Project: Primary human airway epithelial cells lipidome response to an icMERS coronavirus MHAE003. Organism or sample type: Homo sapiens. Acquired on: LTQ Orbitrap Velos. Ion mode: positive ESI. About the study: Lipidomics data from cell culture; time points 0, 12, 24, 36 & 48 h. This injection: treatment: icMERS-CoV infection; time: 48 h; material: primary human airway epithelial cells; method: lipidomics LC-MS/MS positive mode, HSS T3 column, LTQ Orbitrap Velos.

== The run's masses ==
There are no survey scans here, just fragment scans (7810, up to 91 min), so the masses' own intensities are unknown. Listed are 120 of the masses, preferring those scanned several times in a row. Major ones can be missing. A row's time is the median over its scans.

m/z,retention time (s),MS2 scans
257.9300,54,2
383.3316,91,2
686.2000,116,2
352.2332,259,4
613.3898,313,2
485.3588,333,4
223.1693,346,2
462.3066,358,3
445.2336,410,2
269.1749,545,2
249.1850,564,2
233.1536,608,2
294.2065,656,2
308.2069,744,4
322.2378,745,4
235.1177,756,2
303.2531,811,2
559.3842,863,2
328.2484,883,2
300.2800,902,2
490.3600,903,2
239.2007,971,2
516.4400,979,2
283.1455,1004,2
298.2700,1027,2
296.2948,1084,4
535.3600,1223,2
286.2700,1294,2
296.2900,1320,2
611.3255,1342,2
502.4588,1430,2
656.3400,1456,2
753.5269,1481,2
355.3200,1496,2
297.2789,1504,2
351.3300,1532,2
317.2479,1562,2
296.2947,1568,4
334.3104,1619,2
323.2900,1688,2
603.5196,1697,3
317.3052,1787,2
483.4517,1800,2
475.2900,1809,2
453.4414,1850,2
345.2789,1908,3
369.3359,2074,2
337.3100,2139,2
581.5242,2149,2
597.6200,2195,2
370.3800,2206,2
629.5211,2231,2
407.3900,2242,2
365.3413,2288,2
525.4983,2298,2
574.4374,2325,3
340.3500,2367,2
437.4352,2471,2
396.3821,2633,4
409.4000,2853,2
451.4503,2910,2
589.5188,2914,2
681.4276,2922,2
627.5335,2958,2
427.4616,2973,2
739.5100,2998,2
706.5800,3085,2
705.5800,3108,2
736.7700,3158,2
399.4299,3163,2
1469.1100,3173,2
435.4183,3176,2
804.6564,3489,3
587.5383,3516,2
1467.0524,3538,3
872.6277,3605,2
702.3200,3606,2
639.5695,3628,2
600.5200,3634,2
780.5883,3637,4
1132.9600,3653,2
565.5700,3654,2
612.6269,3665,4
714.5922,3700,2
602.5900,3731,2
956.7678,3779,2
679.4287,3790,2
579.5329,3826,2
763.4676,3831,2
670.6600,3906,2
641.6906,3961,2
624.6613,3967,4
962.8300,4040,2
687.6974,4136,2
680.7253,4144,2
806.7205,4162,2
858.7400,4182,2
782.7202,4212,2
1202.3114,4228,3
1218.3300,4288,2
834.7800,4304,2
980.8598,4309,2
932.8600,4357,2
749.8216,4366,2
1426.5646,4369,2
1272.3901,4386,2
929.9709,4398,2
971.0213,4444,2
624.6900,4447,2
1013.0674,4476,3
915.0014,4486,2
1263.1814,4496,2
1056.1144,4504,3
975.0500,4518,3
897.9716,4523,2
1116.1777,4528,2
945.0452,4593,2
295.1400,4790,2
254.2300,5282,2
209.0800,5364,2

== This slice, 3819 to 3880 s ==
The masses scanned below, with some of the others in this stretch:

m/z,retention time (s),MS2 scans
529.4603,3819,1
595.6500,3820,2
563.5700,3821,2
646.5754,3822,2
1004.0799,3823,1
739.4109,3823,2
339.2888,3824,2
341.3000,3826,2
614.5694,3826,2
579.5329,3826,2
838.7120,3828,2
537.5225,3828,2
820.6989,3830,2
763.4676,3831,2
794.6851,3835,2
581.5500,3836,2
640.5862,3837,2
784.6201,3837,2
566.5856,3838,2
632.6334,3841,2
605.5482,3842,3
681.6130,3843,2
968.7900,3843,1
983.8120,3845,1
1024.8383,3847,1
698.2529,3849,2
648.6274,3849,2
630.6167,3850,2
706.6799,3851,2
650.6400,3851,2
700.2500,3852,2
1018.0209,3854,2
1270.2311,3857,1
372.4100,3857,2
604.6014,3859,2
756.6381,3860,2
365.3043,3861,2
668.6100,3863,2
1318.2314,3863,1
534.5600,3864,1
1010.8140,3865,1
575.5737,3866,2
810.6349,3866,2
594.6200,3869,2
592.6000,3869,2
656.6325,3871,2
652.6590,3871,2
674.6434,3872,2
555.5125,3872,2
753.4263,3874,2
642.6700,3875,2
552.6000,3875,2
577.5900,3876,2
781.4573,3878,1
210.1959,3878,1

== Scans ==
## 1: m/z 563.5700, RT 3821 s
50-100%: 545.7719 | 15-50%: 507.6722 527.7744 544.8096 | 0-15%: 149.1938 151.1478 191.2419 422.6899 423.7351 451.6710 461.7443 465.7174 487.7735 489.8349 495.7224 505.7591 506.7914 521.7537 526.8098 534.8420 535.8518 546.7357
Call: The ion is C38H75O2+. This scan alone may not settle the call.

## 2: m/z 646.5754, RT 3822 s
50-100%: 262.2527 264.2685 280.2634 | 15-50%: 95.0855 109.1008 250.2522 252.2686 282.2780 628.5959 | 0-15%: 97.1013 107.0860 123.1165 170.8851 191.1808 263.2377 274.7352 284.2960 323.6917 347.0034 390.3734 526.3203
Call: Reads as inorganic or metal-containing ion. This scan alone may not settle the call.

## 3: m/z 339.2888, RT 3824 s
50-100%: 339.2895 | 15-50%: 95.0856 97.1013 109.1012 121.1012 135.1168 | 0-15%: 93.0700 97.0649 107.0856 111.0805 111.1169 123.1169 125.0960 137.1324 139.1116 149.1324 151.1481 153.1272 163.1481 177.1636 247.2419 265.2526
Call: Ion C21H39O3+, likely [M+H-H2O]+ of C21H40O4; structure open.
Assigned peaks:
  339.2895 = C21H39O3+ precursor
  265.2526 = C18H33O+ (loss of C3H6O2)
  247.2419 = C18H31+ (loss of C3H8O3)
  177.1636 = C13H21+
  163.1481 = C12H19+
  153.1272 = C10H17O+
  151.1481 = C11H19+
  149.1324 = C11H17+
  139.1116 = C9H15O+
  137.1324 = C10H17+
  135.1168 = C10H15+
  125.0960 = C8H13O+
  123.1169 = C9H15+
  121.1012 = C9H13+
  111.1169 = C8H15+
  111.0805 = C7H11O+
  109.1012 = C8H13+
  107.0856 = C8H11+
  97.1013 = C7H13+
  97.0649 = C6H9O+
  95.0856 = C7H11+
  93.0700 = C7H9+

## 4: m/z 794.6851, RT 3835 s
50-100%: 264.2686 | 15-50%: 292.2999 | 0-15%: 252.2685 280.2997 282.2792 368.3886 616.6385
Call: Ion C48H92NO7+, likely [M+H-H2O]+ of C48H93NO8; structure open. Likely class: Sphingolipids.
Assigned peaks:
  292.2999 = C20H38N+
  282.2792 = C18H36NO+
  264.2686 = C18H34N+
  252.2685 = C17H34N+

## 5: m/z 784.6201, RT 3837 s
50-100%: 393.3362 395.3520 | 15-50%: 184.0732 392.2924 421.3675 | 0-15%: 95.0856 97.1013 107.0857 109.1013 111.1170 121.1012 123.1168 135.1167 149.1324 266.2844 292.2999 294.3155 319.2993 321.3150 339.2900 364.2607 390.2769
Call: The ion is C45H87NO7P+. Likely class: Glycerophospholipids.
Assigned peaks:
  421.3675 = C27H49O3+
  395.3520 = C25H47O3+
  393.3362 = C25H45O3+
  339.2900 = C21H39O3+
  294.3155 = C20H40N+
  292.2999 = C20H38N+
  184.0732 = C5H15NO4P+
  135.1167 = C10H15+
  123.1168 = C9H15+
  121.1012 = C9H13+
  109.1013 = C8H13+
  97.1013 = C7H13+
  95.0856 = C7H11+

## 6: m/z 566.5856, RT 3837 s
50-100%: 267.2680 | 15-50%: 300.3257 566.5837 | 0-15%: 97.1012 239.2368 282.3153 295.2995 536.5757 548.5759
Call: Ion C37H76NO2+, likely [M+H]+ of C37H75NO2; structure open.
Assigned peaks:
  566.5837 = C37H76NO2+ precursor
  548.5759 = C37H74NO+ (loss of H2O)
  300.3257 = C19H42NO+
  282.3153 = C19H40N+
  267.2680 = C18H35O+

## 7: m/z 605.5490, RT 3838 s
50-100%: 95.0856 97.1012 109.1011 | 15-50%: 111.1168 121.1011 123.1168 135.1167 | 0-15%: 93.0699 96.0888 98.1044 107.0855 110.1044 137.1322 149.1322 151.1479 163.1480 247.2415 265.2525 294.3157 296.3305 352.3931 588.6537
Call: The ion is C39H73O4+. Likely class: Glycerolipids.
Assigned peaks:
  265.2525 = C18H33O+
  247.2415 = C18H31+
  163.1480 = C12H19+
  151.1479 = C11H19+
  149.1322 = C11H17+
  137.1322 = C10H17+
  135.1167 = C10H15+
  123.1168 = C9H15+
  121.1011 = C9H13+
  111.1168 = C8H15+
  109.1011 = C8H13+
  107.0855 = C8H11+
  97.1012 = C7H13+
  95.0856 = C7H11+
  93.0699 = C7H9+

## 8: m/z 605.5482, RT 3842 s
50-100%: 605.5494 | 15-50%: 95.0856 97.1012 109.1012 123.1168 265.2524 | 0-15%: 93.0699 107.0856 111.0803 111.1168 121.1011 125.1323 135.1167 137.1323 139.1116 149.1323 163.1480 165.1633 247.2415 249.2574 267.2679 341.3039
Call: Ion C39H73O4+, likely [M+H-H2O]+ of C39H74O5; structure open. Likely class: Glycerolipids.
Assigned peaks:
  605.5494 = C39H73O4+ precursor
  341.3039 = C21H41O3+
  267.2679 = C18H35O+
  265.2524 = C18H33O+
  249.2574 = C18H33+
  247.2415 = C18H31+
  165.1633 = C12H21+
  163.1480 = C12H19+
  149.1323 = C11H17+
  137.1323 = C10H17+
  135.1167 = C10H15+
  125.1323 = C9H17+
  123.1168 = C9H15+
  121.1011 = C9H13+
  111.1168 = C8H15+
  109.1012 = C8H13+
  107.0856 = C8H11+
  97.1012 = C7H13+
  95.0856 = C7H11+
  93.0699 = C7H9+

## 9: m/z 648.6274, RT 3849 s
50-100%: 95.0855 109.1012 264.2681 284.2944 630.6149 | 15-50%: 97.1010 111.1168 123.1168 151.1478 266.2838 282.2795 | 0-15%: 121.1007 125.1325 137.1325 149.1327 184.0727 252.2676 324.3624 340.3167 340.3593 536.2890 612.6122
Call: Cer 18:1;O2/24:1, C42H81NO3, [M+H]+; ceramide by its class-specific fragments.
Assigned peaks:
  630.6149 = C42H80NO2+ (loss of H2O)
  612.6122 = C42H78NO+ (loss of 2 H2O)
  340.3593 = C22H46NO+
  324.3624 = C22H46N+
  284.2944 = C18H38NO+
  282.2795 = C18H36NO+
  266.2838 = C18H36N+
  264.2681 = C18H34N+
  252.2676 = C17H34N+
  151.1478 = C11H19+
  149.1327 = C11H17+
  137.1325 = C10H17+
  125.1325 = C9H17+
  123.1168 = C9H15+
  121.1007 = C9H13+
  111.1168 = C8H15+
  109.1012 = C8H13+
  97.1010 = C7H13+
  95.0855 = C7H11+

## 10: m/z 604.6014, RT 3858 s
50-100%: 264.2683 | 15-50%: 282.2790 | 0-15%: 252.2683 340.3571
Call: ceramide; Cer 18:1;O2/22:0; C40H79NO3; [M+H-H2O]+.
Assigned peaks:
  282.2790 = C18H36NO+
  264.2683 = C18H34N+
  252.2683 = C17H34N+

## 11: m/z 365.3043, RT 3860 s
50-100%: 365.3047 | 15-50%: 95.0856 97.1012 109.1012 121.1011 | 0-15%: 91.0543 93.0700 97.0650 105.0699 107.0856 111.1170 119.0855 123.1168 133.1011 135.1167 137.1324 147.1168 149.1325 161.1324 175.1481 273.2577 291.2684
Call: The ion is C23H41O3+. Likely class: Glycerolipids.
Assigned peaks:
  365.3047 = C23H41O3+ precursor
  291.2684 = C20H35O+ (loss of C3H6O2)
  273.2577 = C20H33+ (loss of C3H8O3)
  175.1481 = C13H19+
  161.1324 = C12H17+
  149.1325 = C11H17+
  147.1168 = C11H15+
  137.1324 = C10H17+
  135.1167 = C10H15+
  133.1011 = C10H13+
  123.1168 = C9H15+
  121.1011 = C9H13+
  119.0855 = C9H11+
  111.1170 = C8H15+
  109.1012 = C8H13+
  107.0856 = C8H11+
  105.0699 = C8H9+
  97.1012 = C7H13+
  97.0650 = C6H9O+
  95.0856 = C7H11+
  93.0700 = C7H9+
  91.0543 = C7H7+

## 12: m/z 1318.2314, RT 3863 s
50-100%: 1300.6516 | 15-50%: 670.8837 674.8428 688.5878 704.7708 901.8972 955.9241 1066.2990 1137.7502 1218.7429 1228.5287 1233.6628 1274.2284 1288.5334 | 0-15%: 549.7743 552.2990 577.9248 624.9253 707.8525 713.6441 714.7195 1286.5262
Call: Best ion formula, uncertain: C84H162N2NaO6+. This ion alone may not settle the call. Much of the strong signal is not assigned to this ion.

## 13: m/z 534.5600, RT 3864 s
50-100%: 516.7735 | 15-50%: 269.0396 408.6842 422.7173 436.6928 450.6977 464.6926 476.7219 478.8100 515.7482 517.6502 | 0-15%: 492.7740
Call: Best ion formula, uncertain: C36H72NO+. This scan alone may not settle the call.

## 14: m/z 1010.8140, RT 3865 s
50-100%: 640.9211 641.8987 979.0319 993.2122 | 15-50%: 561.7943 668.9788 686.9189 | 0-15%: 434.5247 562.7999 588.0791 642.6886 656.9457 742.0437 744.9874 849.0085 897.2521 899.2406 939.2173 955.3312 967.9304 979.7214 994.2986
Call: Best ion formula, uncertain: C66H108NO6+. Much of the strong signal is not assigned to this ion.

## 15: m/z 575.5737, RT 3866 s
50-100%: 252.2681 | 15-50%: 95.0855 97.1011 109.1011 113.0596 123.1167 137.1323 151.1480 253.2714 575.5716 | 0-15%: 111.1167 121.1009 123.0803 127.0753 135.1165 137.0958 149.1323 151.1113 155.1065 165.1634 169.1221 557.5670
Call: Best ion formula, uncertain: C39H75O2+.
Assigned peaks:
  575.5716 = C39H75O2+ precursor
  557.5670 = C39H73O+ (loss of H2O)
  169.1221 = C10H17O2+
  165.1634 = C12H21+
  155.1065 = C9H15O2+
  151.1480 = C11H19+
  151.1113 = C10H15O+
  149.1323 = C11H17+
  137.1323 = C10H17+
  137.0958 = C9H13O+
  135.1165 = C10H15+
  127.0753 = C7H11O2+
  123.1167 = C9H15+
  123.0803 = C8H11O+
  121.1009 = C9H13+
  113.0596 = C6H9O2+
  111.1167 = C8H15+
  109.1011 = C8H13+
  97.1011 = C7H13+
  95.0855 = C7H11+

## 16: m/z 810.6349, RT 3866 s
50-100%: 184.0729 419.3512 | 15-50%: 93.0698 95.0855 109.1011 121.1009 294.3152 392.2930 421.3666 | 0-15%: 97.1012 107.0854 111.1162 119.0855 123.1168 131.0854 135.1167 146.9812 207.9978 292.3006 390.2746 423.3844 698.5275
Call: Ion C47H89NO7P+, likely [M+H]+ of C47H88NO7P; structure open. Likely class: Glycerophospholipids.
Assigned peaks:
  423.3844 = C27H51O3+
  421.3666 = C27H49O3+
  419.3512 = C27H47O3+
  390.2746 = C20H41NO4P+
  294.3152 = C20H40N+
  292.3006 = C20H38N+
  184.0729 = C5H15NO4P+
  135.1167 = C10H15+
  131.0854 = C10H11+
  123.1168 = C9H15+
  121.1009 = C9H13+
  119.0855 = C9H11+
  111.1162 = C8H15+
  109.1011 = C8H13+
  107.0854 = C8H11+
  97.1012 = C7H13+
  95.0855 = C7H11+
  93.0698 = C7H9+

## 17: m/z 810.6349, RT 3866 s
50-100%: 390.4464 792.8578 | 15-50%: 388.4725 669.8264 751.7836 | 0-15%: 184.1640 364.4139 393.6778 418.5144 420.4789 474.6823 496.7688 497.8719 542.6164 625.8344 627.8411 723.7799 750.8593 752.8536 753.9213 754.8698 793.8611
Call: Best ion formula, uncertain: C47H89NO7P+. Much of the strong signal is not assigned to this ion.

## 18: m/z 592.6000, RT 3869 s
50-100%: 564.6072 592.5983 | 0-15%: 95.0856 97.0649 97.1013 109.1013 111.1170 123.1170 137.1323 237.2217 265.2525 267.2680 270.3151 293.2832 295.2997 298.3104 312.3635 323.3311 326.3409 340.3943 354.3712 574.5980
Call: Ion C39H78NO2+, likely [M+H]+ of C39H77NO2; structure open.
Assigned peaks:
  592.5983 = C39H78NO2+ precursor
  564.6072 = C38H78NO+ (loss of CO)
  326.3409 = C21H44NO+
  312.3635 = C21H46N+
  298.3104 = C19H40NO+
  295.2997 = C20H39O+
  293.2832 = C20H37O+
  265.2525 = C18H33O+
  123.1170 = C9H15+
  111.1170 = C8H15+
  109.1013 = C8H13+
  97.1013 = C7H13+
  97.0649 = C6H9O+
  95.0856 = C7H11+

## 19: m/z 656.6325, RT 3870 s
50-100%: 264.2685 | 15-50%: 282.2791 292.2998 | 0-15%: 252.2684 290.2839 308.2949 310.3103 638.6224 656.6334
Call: Best ion formula, uncertain: C44H82NO2+.
Assigned peaks:
  656.6334 = C44H82NO2+ precursor
  292.2998 = C20H38N+
  290.2839 = C20H36N+
  282.2791 = C18H36NO+
  264.2685 = C18H34N+
  252.2684 = C17H34N+

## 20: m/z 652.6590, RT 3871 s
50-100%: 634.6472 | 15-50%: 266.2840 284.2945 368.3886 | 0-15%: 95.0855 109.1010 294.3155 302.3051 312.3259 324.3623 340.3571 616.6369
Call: Ion C42H86NO3+, likely [M+H]+ of C42H85NO3; structure open. Likely class: Sphingolipids.
Assigned peaks:
  634.6472 = C42H84NO2+ (loss of H2O)
  616.6369 = C42H82NO+ (loss of 2 H2O)
  368.3886 = C24H50NO+
  312.3259 = C20H42NO+
  302.3051 = C18H40NO2+
  284.2945 = C18H38NO+
  266.2840 = C18H36N+

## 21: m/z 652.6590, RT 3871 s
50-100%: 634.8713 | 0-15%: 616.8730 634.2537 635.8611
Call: Best ion formula, uncertain: C42H86NO3+. Much of the strong signal is not assigned to this ion.

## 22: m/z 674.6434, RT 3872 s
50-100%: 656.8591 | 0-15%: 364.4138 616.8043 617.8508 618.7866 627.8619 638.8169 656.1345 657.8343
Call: Comes out with scan 20, and together they fit one molecule, C42H85NO3, as [M+H]+ there and [M+Na]+ here. Going by this scan only: The ion is C44H84NO3+. This scan alone may not settle the call.

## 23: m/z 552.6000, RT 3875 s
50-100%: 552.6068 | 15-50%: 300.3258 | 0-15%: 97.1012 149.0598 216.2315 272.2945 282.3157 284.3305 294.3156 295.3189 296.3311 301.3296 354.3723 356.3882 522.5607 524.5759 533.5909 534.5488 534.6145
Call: Reads as inorganic or metal-containing ion. This scan alone may not settle the call.

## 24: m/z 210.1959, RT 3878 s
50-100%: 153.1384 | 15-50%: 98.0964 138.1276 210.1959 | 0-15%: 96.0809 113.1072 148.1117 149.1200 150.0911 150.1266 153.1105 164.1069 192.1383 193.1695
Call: Ion C12H24N3+, likely [M+H]+ of C12H23N3; structure open.
Assigned peaks:
  210.1959 = C12H24N3+ precursor
  193.1695 = C12H21N2+ (loss of NH3)
  153.1384 = C9H17N2+ (loss of C3H7N)
  150.1266 = C10H16N+ (loss of C2H8N2)
  138.1276 = C9H16N+ (loss of C3H8N2)
  113.1072 = C6H13N2+ (loss of C6H11N)
  98.0964 = C6H12N+

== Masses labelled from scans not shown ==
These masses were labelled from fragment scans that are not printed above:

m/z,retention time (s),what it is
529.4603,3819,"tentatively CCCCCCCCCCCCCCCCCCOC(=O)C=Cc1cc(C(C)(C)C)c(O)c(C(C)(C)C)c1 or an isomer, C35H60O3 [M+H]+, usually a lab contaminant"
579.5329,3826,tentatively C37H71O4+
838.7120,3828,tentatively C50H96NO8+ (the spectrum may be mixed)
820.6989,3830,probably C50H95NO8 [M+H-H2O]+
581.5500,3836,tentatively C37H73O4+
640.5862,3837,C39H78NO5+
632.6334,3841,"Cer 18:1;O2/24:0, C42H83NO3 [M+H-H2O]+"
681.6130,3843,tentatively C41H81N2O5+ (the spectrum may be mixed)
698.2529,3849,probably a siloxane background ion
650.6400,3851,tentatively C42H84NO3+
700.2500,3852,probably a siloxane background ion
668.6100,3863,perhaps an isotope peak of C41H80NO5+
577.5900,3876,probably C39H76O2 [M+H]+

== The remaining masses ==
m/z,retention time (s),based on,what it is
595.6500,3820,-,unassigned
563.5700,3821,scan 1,probably C38H75O2+
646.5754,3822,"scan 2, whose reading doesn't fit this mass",unassigned
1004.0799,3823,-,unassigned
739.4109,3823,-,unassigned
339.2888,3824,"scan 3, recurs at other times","probably C21H40O4 [M+H-H2O]+ (perhaps background, or a peak's tail)"
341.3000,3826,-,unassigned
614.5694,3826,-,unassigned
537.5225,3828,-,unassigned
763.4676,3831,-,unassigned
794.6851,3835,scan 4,probably C48H93NO8 [M+H-H2O]+
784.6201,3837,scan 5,C45H87NO7P+
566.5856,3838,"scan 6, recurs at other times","probably C37H75NO2 [M+H]+ (perhaps background, or a peak's tail)"
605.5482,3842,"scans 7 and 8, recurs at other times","probably C39H74O5 [M+H-H2O]+ (perhaps background, or a peak's tail)"
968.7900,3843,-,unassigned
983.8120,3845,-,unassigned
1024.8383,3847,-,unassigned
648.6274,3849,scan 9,"Cer 18:1;O2/24:1, C42H81NO3 [M+H]+"
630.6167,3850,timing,probably [M+H-H2O]+ of the molecule that gives 648.6274 (Cer 18:1;O2/24:1)
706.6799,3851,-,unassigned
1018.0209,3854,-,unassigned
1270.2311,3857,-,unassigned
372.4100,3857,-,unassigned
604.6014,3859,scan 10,"Cer 18:1;O2/22:0, C40H79NO3 [M+H-H2O]+"
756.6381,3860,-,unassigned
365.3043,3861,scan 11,C23H41O3+
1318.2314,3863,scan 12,tentatively C84H162N2NaO6+ (the spectrum may be mixed)
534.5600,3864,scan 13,tentatively C36H72NO+
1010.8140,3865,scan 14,tentatively C66H108NO6+ (the spectrum may be mixed)
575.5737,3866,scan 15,tentatively C39H75O2+
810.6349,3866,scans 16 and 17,probably C47H88NO7P [M+H]+
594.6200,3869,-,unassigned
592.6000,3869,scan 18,probably C39H77NO2 [M+H]+
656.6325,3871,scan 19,tentatively C44H82NO2+
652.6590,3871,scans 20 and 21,probably C42H85NO3 [M+H]+
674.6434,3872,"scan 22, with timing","probably C44H84NO3+, though it may just be [M+Na]+ of the molecule that gives 652.6590 (C42H85NO3)"
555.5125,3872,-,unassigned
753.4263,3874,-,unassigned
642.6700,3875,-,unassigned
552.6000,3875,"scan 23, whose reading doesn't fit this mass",unassigned
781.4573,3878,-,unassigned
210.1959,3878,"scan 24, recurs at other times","probably C12H23N3 [M+H]+ (perhaps background, or a peak's tail)"

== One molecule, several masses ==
- At 3849 s, 2 masses probably come from one molecule, Cer 18:1;O2/24:1 (C42H81NO3): 648.6274 [M+H]+ and 630.6167 [M+H-H2O]+.